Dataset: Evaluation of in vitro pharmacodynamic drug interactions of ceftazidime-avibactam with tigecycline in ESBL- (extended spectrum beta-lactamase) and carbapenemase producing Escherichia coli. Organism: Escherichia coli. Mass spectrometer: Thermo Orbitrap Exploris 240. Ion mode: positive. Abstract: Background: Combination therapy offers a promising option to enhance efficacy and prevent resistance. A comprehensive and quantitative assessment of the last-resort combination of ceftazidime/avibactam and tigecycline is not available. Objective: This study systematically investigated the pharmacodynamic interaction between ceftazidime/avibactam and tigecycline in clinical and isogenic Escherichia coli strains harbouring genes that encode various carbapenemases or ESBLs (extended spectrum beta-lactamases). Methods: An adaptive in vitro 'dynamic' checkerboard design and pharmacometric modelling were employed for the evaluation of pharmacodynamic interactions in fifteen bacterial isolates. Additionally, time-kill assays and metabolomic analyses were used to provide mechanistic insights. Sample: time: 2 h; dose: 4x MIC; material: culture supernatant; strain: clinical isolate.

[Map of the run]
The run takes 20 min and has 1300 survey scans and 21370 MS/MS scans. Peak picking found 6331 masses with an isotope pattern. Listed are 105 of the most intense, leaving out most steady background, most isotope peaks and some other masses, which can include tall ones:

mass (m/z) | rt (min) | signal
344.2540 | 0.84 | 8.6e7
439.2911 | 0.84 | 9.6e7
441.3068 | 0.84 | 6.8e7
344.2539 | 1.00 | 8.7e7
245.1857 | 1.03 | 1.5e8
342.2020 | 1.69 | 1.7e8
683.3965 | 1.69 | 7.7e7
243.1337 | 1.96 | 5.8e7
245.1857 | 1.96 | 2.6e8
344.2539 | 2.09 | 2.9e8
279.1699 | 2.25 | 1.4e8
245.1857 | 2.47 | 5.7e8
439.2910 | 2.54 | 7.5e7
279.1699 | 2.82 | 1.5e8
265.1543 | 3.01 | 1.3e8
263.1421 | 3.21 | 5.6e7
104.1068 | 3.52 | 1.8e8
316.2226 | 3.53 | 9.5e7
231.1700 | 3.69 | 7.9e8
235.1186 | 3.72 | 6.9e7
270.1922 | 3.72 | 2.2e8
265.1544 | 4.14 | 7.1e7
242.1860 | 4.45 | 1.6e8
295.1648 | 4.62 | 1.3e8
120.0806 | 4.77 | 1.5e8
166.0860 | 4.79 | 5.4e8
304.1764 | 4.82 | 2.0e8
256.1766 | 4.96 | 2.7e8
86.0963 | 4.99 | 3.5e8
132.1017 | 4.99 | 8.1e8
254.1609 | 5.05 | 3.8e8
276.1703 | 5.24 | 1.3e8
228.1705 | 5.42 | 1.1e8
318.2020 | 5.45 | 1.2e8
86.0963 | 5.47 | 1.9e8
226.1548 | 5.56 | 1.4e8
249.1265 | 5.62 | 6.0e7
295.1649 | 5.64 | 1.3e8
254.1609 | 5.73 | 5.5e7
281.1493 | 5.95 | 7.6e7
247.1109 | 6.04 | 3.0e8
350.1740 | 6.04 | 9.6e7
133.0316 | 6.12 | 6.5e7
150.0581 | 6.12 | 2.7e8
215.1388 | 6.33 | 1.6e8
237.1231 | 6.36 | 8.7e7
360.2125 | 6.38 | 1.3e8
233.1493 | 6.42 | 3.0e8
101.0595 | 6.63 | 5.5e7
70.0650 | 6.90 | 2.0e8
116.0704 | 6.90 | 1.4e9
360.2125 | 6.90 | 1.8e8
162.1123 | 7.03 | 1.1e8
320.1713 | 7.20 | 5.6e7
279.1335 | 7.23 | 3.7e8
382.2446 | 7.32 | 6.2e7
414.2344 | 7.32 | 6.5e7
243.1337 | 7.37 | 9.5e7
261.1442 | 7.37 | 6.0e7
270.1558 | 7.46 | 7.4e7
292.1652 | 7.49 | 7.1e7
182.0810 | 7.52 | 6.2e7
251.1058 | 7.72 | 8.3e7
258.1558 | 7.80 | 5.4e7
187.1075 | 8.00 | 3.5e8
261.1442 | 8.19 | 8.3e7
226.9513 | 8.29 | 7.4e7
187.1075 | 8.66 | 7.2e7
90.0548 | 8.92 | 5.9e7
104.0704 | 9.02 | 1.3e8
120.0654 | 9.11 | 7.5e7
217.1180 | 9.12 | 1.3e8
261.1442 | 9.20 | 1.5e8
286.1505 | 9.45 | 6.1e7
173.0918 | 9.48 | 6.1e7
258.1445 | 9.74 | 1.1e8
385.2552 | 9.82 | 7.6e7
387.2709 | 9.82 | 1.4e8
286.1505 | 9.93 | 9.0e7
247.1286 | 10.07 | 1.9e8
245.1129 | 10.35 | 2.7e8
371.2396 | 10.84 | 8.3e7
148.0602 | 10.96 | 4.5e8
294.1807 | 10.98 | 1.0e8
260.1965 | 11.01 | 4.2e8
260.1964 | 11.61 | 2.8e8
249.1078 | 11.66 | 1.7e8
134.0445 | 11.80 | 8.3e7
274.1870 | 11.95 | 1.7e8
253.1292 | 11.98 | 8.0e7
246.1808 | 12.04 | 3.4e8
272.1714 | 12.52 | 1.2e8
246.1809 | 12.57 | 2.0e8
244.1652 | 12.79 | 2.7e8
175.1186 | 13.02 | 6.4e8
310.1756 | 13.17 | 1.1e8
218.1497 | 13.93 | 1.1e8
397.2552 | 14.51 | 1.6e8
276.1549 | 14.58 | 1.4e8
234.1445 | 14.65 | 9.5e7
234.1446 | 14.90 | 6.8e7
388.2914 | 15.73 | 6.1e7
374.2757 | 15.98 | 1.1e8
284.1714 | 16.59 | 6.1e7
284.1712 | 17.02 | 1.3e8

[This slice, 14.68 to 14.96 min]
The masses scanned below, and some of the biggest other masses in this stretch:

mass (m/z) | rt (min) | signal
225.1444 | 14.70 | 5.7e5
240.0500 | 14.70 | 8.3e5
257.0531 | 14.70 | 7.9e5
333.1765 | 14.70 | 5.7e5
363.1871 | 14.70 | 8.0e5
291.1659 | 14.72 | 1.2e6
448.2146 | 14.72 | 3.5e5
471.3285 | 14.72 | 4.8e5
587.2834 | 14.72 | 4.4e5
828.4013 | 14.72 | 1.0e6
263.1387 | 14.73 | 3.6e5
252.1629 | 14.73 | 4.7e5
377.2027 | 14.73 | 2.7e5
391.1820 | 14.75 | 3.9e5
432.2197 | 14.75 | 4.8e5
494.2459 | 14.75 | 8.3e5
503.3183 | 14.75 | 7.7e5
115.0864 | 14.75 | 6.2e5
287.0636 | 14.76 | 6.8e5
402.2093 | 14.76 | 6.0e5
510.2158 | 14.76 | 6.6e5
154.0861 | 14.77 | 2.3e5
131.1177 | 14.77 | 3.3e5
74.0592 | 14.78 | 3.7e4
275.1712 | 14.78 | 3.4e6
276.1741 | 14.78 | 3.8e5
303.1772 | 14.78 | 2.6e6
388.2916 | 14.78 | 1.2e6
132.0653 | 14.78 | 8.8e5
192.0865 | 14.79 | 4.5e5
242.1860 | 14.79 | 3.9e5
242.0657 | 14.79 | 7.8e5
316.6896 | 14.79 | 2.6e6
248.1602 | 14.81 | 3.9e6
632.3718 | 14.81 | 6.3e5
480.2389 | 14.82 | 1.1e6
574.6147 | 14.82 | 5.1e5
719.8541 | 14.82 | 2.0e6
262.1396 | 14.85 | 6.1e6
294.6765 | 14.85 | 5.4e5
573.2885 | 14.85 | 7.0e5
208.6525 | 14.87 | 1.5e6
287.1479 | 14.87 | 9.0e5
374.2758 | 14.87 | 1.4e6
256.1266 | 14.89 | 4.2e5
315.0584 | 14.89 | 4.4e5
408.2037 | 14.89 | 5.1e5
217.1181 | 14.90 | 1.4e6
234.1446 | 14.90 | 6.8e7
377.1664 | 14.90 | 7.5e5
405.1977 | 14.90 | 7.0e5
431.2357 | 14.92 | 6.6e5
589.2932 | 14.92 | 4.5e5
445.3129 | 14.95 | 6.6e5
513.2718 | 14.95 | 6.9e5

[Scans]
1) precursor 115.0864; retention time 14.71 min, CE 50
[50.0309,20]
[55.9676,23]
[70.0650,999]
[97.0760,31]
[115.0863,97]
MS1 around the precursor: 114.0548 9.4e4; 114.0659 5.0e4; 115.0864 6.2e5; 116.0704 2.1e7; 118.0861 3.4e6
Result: Composition C5H11N2O+; not identified further. Class: Carboxylic acids and derivatives.
Annotated peaks:
  115.0863: C5H11N2O+ (precursor)
  70.0650: C4H8N+ (loss of CH3NO)

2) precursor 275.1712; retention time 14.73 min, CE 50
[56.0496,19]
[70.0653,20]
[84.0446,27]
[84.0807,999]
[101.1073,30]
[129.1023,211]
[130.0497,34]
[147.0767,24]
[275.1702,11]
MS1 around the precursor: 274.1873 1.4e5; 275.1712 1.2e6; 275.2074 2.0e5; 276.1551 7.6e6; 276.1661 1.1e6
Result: Tentatively Lys-Gln, NCCCCC(N)C(=O)NC(CCC(N)=O)C(=O)O or a related isomer (C11H22N4O4, [M+H]+). Class: Carboxylic acids and derivatives.
Annotated peaks:
  275.1702: C11H23N4O4+ (precursor)
  129.1023: C6H13N2O+
  84.0807: C5H10N+

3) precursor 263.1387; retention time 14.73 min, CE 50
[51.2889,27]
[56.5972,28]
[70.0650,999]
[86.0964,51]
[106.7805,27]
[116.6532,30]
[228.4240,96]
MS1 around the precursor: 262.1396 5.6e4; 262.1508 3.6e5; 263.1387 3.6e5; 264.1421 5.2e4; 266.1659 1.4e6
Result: Ion C14H19N2O3+, likely [M+H]+ of C14H18N2O3; structure open.
Annotated peaks:
  86.0964: C5H12N+
  70.0650: C4H8N+
Candidates for C14H18N2O3 [M+H]+, with the chance of each:
  Prolylyphenylalanine, O=C(O)C(Cc1ccccc1)NC(=O)C1CCCN1 (0.30)
  something else (0.70)

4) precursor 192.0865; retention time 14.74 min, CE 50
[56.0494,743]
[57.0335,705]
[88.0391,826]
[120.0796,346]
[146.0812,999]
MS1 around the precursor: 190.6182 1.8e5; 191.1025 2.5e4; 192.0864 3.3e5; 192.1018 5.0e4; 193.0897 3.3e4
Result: Ion C7H14NO5+, likely [M+H]+ of C7H13NO5; structure open. Class: Carboxylic acids and derivatives.
Annotated peaks:
  146.0812: C6H12NO3+ (loss of CH2O2)
  88.0391: C3H6NO2+
  57.0335: C3H5O+
  56.0494: C3H6N+
Candidates for C7H13NO5 [M+H]+, with the chance of each:
  CC(NC(C(=O)O)C(C)O)C(=O)O (0.06)
  CC(CO)NC(CC(=O)O)C(=O)O (0.05)
  something else (0.89)

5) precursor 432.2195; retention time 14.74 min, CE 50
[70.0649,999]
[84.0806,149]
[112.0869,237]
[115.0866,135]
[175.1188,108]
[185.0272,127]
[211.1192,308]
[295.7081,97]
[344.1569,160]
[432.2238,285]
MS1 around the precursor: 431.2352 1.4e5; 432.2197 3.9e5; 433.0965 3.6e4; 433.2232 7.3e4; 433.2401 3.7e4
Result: Ion formula probably C16H30N7O7+.
Annotated peaks:
  432.2238: C16H30N7O7+ (precursor)
  344.1569: C13H22N5O6+ (loss of C3H8N2O)
  211.1192: C9H15N4O2+
  175.1188: C6H15N4O2+
  115.0866: C5H11N2O+
  112.0869: C5H10N3+
  84.0806: C5H10N+
  70.0649: C4H8N+

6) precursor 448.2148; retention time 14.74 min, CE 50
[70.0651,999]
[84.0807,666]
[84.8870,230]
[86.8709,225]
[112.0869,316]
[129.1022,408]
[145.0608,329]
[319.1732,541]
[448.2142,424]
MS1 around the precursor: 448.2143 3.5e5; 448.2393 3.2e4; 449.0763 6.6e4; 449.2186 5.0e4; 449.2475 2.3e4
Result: Neutral losses: C5H7NO3 to 319.1732. Small ions: 145.0608 C5H9N2O3+, 129.1022 C6H13N2O+, 112.0869 C5H10N3+, 84.0807 C5H10N+, 70.0651 C4H8N+. Formula candidates: C16H30N7O8+, score 0.16. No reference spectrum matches.

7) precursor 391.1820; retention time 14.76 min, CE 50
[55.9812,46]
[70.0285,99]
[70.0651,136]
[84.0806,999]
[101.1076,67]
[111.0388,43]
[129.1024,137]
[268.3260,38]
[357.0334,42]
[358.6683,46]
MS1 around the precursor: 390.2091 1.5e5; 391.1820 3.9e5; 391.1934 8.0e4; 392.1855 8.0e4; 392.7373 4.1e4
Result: Ion C15H27N4O8+, likely [M+H]+ of C15H26N4O8; structure open.
Annotated peaks:
  129.1024: C6H13N2O+
  101.1076: C5H13N2+
  84.0806: C5H10N+
  70.0651: C4H8N+
  70.0285: C3H4NO+
Candidates for C15H26N4O8 [M+H]+, with the chance of each:
  Lys-Asp-Glu, NCCCCC(N)C(=O)NC(CC(=O)O)C(=O)NC(CCC(=O)O)C(=O)O (0.14)
  Lys-Glu-Asp, NCCCCC(N)C(=O)NC(CCC(=O)O)C(=O)NC(CC(=O)O)C(=O)O (0.06)
  something else (0.80)

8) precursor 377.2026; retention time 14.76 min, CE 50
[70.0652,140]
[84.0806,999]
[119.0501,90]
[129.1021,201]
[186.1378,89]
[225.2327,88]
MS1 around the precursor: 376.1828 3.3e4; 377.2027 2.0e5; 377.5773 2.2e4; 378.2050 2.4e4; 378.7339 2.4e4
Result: Small ions: 129.1021 C6H13N2O+, 84.0806 C5H10N+, 70.0652 C4H8N+. Formula candidates: C15H29N4O7+, score 0.46. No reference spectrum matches.

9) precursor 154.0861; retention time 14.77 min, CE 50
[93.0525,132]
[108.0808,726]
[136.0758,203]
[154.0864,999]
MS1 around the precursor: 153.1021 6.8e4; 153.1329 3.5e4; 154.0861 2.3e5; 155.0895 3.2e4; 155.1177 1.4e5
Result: Ion C8H12NO2+, likely [M+H]+ of C8H11NO2; structure open.
Annotated peaks:
  154.0864: C8H12NO2+ (precursor)
  136.0758: C8H10NO+ (loss of H2O)
  108.0808: C7H10N+ (loss of CH2O2)

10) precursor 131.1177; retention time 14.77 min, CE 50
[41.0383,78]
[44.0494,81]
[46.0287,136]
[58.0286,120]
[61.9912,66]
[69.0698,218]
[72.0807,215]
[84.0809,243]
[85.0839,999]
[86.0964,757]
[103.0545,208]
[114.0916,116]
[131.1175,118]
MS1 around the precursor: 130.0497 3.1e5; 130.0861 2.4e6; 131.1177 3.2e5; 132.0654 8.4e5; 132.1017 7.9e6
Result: Composition C6H15N2O+; not identified further. Class: Carboxylic acids and derivatives.
Annotated peaks:
  131.1175: C6H15N2O+ (precursor)
  114.0916: C6H12NO+ (loss of NH3)
  86.0964: C5H12N+ (loss of CH3NO)
  84.0809: C5H10N+ (loss of CH5NO)
  72.0807: C4H10N+ (loss of C2H5NO)
  69.0698: C5H9+ (loss of CH6N2O)
  58.0286: C2H4NO+ (loss of C4H11N)
  46.0287: CH4NO+ (loss of C5H11N)
  44.0494: C2H6N+ (loss of C4H9NO)
  41.0383: C3H5+ (loss of C3H10N2O)

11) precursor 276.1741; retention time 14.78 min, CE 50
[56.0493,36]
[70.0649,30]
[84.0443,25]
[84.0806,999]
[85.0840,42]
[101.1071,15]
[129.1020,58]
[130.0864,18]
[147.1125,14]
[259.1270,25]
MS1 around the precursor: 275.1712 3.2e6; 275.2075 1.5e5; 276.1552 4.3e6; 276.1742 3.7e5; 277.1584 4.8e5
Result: Tentatively Lys-Gln, NCCCCC(N)C(=O)NC(CCC(N)=O)C(=O)O or a related isomer (C11H22N4O4, [M+H]+). Class: Carboxylic acids and derivatives. The selected precursor is its M+1 isotope peak. The spectrum may be mixed.

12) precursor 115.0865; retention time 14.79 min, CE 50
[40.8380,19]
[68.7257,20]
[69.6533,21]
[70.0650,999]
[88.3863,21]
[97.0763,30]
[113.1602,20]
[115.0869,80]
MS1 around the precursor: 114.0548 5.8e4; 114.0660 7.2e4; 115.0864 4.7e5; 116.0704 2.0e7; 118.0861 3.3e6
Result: Composition C5H11N2O+; not identified further. Class: Carboxylic acids and derivatives.
Annotated peaks:
  115.0869: C5H11N2O+ (precursor)
  70.0650: C4H8N+ (loss of CH3NO)
Candidates, with the chance of each:
  3-aminopiperidin-2-one, NC1CCCNC1=O as [M+H]+ (0.27)
  Ornithine, NCCCC(N)C(=O)O as [M+H-H2O]+ (0.27)
  prolinamide, NC(=O)C1CCCN1 as [M+H]+ (0.07)
  something else (0.39)

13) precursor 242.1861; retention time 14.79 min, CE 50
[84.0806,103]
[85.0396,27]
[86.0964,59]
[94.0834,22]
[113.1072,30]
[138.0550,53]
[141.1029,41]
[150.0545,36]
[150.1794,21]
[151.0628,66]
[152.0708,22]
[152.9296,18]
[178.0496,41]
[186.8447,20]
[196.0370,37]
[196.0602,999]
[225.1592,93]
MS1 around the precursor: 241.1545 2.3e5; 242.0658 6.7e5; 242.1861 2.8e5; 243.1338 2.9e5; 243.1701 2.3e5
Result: Composition C12H24N3O2+; not identified further. This scan alone may not settle the call. Much of the strong signal is not assigned to this ion. The spectrum may be mixed.

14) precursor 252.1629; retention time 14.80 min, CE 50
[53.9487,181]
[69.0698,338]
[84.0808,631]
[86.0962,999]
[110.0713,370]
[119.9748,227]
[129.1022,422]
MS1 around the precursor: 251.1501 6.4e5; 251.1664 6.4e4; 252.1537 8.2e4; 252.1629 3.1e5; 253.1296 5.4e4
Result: Small ions: 86.0962 C5H12N+. Formula: undetermined. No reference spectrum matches.

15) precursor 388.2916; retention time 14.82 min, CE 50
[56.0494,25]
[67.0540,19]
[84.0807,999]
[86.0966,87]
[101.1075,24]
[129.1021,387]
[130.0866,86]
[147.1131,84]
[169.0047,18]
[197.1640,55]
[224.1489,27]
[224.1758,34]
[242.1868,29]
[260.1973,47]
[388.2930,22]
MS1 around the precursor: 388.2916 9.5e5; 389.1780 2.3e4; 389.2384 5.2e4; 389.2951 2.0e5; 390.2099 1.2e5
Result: Ion C18H38N5O4+, likely [M+H]+ of C18H37N5O4; structure open.
Annotated peaks:
  388.2930: C18H38N5O4+ (precursor)
  260.1973: C12H26N3O3+
  197.1640: C11H21N2O+
  147.1131: C6H15N2O2+
  130.0866: C6H12NO2+
  129.1021: C6H13N2O+
  86.0966: C5H12N+
  84.0807: C5H10N+
Candidates for C18H37N5O4 [M+H]+, with the chance of each:
  lysylleucyllysine, CC(C)CC(NC(=O)C(N)CCCCN)C(=O)NC(CCCCN)C(=O)O (0.13)
  leucyllysyllysine, CC(C)CC(N)C(=O)NC(CCCCN)C(=O)NC(CCCCN)C(=O)O (0.04)
  lysylisoleucyllysine, CCC(C)C(NC(=O)C(N)CCCCN)C(=O)NC(CCCCN)C(=O)O (0.04)
  something else (0.79)

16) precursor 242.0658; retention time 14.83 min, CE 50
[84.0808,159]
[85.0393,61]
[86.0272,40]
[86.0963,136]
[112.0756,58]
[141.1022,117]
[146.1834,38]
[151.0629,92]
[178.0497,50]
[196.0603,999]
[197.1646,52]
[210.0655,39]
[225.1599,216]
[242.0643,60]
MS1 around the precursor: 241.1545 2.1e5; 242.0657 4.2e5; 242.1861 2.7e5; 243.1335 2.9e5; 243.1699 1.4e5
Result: Ion C10H12NO6+, likely [M+H]+ of C10H11NO6; structure open. Class: Carboxylic acids and derivatives.
Annotated peaks:
  242.0643: C10H12NO6+ (precursor)
  196.0603: C9H10NO4+ (loss of CH2O2)
  178.0497: C9H8NO3+ (loss of CH2O2 + H2O)
  112.0756: C6H10NO+
Candidates for C10H11NO6 [M+H]+, with the chance of each:
  O=C(O)CN(CC(=O)O)c1ccc(O)c(O)c1 (in silico) (0.09)
  O=C(O)CN(CC(=O)O)c1cc(O)cc(O)c1 (in silico) (0.03)
  something else (0.88)

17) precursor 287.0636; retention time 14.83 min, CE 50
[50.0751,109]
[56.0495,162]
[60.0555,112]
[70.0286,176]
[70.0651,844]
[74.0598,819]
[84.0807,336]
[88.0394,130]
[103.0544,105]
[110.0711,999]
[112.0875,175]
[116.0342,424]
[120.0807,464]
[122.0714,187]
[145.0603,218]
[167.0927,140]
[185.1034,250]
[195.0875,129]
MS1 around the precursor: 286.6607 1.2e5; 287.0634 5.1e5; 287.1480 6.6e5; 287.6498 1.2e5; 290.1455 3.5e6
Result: Ion C7H16N2O8P+, likely [M+H]+ of C7H15N2O8P; structure open. Class: Carboxylic acids and derivatives. This scan alone may not settle the call. The spectrum may be mixed.
Annotated peaks:
  145.0603: C5H9N2O3+
  116.0342: C4H6NO3+
  88.0394: C3H6NO2+
  84.0807: C5H10N+
  74.0598: C3H8NO+
  70.0651: C4H8N+
  70.0286: C3H4NO+
  56.0495: C3H6N+
Candidates for C7H15N2O8P [M+H]+, with the chance of each:
  CC(O)C(N)C(=O)NC(COP(=O)(O)O)C(=O)O (in silico) (0.12)
  something else (0.88)

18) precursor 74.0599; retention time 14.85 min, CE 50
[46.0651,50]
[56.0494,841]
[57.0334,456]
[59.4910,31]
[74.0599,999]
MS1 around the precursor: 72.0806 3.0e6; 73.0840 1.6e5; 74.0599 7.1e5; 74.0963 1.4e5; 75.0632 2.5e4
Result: Ion C3H8NO+, likely [M+H]+ of C3H7NO; structure open.
Annotated peaks:
  74.0599: C3H8NO+ (precursor)
  57.0334: C3H5O+ (loss of NH3)
  56.0494: C3H6N+ (loss of H2O)
  46.0651: C2H8N+ (loss of CO)
Candidates for C3H7NO [M+H]+, with the chance of each:
  Aminoacetone, CC(=O)CN (0.39)
  Propanamide, CCC(N)=O (0.09)
  2-aminoprop-2-en-1-ol, C=C(N)CO (0.03)
  something else (0.49)

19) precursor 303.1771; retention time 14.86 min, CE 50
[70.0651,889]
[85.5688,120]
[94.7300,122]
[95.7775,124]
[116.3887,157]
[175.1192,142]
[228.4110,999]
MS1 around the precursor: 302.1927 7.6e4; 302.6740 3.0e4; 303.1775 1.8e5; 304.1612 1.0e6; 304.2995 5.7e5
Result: Composition C11H23N6O4+; not identified further. This scan alone may not settle the call. Much of the strong signal is not assigned to this ion.

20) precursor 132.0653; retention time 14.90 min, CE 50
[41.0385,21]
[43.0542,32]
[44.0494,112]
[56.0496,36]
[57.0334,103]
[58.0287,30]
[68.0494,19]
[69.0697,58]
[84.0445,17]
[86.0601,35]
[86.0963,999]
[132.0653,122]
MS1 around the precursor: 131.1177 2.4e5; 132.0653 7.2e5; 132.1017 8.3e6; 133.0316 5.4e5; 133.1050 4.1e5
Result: Composition C5H10NO3+; not identified further. Much of the strong signal is not assigned to this ion. The spectrum may be mixed.

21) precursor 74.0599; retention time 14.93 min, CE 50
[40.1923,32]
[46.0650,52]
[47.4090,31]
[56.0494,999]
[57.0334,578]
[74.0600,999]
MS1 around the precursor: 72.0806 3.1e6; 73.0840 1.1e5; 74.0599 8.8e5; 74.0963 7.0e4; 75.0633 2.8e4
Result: Ion C3H8NO+, likely [M+H]+ of C3H7NO; structure open.
Annotated peaks:
  74.0600: C3H8NO+ (precursor)
  57.0334: C3H5O+ (loss of NH3)
  56.0494: C3H6N+ (loss of H2O)
  46.0650: C2H8N+ (loss of CO)
Candidates for C3H7NO [M+H]+, with the chance of each:
  Aminoacetone, CC(=O)CN (0.39)
  Propanamide, CCC(N)=O (0.09)
  2-aminoprop-2-en-1-ol, C=C(N)CO (0.03)
  something else (0.49)

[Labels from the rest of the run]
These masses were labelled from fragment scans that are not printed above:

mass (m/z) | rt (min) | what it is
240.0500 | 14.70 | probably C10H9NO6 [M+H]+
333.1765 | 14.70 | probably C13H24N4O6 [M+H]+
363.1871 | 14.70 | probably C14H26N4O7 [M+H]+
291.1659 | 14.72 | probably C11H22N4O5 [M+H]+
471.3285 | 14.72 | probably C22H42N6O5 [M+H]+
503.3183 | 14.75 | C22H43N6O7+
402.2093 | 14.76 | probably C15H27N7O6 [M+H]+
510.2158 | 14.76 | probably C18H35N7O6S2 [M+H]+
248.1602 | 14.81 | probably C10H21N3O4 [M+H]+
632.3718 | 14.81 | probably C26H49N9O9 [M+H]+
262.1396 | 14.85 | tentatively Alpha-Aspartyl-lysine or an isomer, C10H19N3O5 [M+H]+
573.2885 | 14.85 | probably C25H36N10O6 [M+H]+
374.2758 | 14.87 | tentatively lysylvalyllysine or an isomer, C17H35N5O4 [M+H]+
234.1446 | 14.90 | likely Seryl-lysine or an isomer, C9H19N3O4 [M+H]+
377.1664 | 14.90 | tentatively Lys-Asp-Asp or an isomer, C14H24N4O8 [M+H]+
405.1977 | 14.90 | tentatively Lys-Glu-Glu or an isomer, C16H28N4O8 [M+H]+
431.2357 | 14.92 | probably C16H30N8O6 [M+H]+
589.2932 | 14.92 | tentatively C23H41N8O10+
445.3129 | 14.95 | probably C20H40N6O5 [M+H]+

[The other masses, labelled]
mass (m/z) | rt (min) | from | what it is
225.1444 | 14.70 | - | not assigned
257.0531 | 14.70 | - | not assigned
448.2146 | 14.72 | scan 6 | not assigned
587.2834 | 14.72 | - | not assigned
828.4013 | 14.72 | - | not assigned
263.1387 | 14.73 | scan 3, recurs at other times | probably C14H18N2O3 [M+H]+ (perhaps background, or a peak's tail)
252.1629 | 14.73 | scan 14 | not assigned
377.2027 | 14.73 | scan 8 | not assigned
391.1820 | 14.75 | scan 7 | probably C15H26N4O8 [M+H]+
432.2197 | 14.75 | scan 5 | tentatively C16H30N7O7+
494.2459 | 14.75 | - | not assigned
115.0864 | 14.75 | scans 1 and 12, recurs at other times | C5H11N2O+ (perhaps background, or a peak's tail)
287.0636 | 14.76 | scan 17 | probably C7H15N2O8P [M+H]+ (the spectrum may be mixed)
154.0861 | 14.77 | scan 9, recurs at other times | probably C8H11NO2 [M+H]+ (perhaps background, or a peak's tail)
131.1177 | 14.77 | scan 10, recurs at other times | C6H15N2O+ (perhaps background, or a peak's tail)
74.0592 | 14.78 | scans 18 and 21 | probably C3H7NO [M+H]+
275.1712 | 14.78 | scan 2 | tentatively Lys-Gln or an isomer, C11H22N4O4 [M+H]+
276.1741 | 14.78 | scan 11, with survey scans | probably an isotope peak of 275.1712
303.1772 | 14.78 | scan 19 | probably C11H23N6O4+ (the spectrum may be mixed)
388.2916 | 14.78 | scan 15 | probably C18H37N5O4 [M+H]+
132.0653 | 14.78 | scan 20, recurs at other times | probably C5H10NO3+ (the spectrum may be mixed) (perhaps background, or a peak's tail)
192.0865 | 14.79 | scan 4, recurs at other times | probably C7H13NO5 [M+H]+ (perhaps background, or a peak's tail)
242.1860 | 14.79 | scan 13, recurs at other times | probably C12H24N3O2+ (the spectrum may be mixed) (perhaps background, or a peak's tail)
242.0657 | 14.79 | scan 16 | probably C10H11NO6 [M+H]+
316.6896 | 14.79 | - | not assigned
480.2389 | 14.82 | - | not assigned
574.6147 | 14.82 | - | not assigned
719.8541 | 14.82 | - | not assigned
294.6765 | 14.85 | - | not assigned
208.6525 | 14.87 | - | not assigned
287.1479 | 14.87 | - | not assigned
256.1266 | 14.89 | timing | probably [M+Na]+ of the molecule that gives 234.1446 (likely Seryl-lysine or an isomer)
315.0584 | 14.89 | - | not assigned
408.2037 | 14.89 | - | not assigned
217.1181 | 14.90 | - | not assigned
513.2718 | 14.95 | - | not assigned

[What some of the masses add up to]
- At 14.90 min, 2 masses probably come from one molecule, likely Seryl-lysine or an isomer (C9H19N3O4): 234.1446 [M+H]+ and 256.1266 [M+Na]+.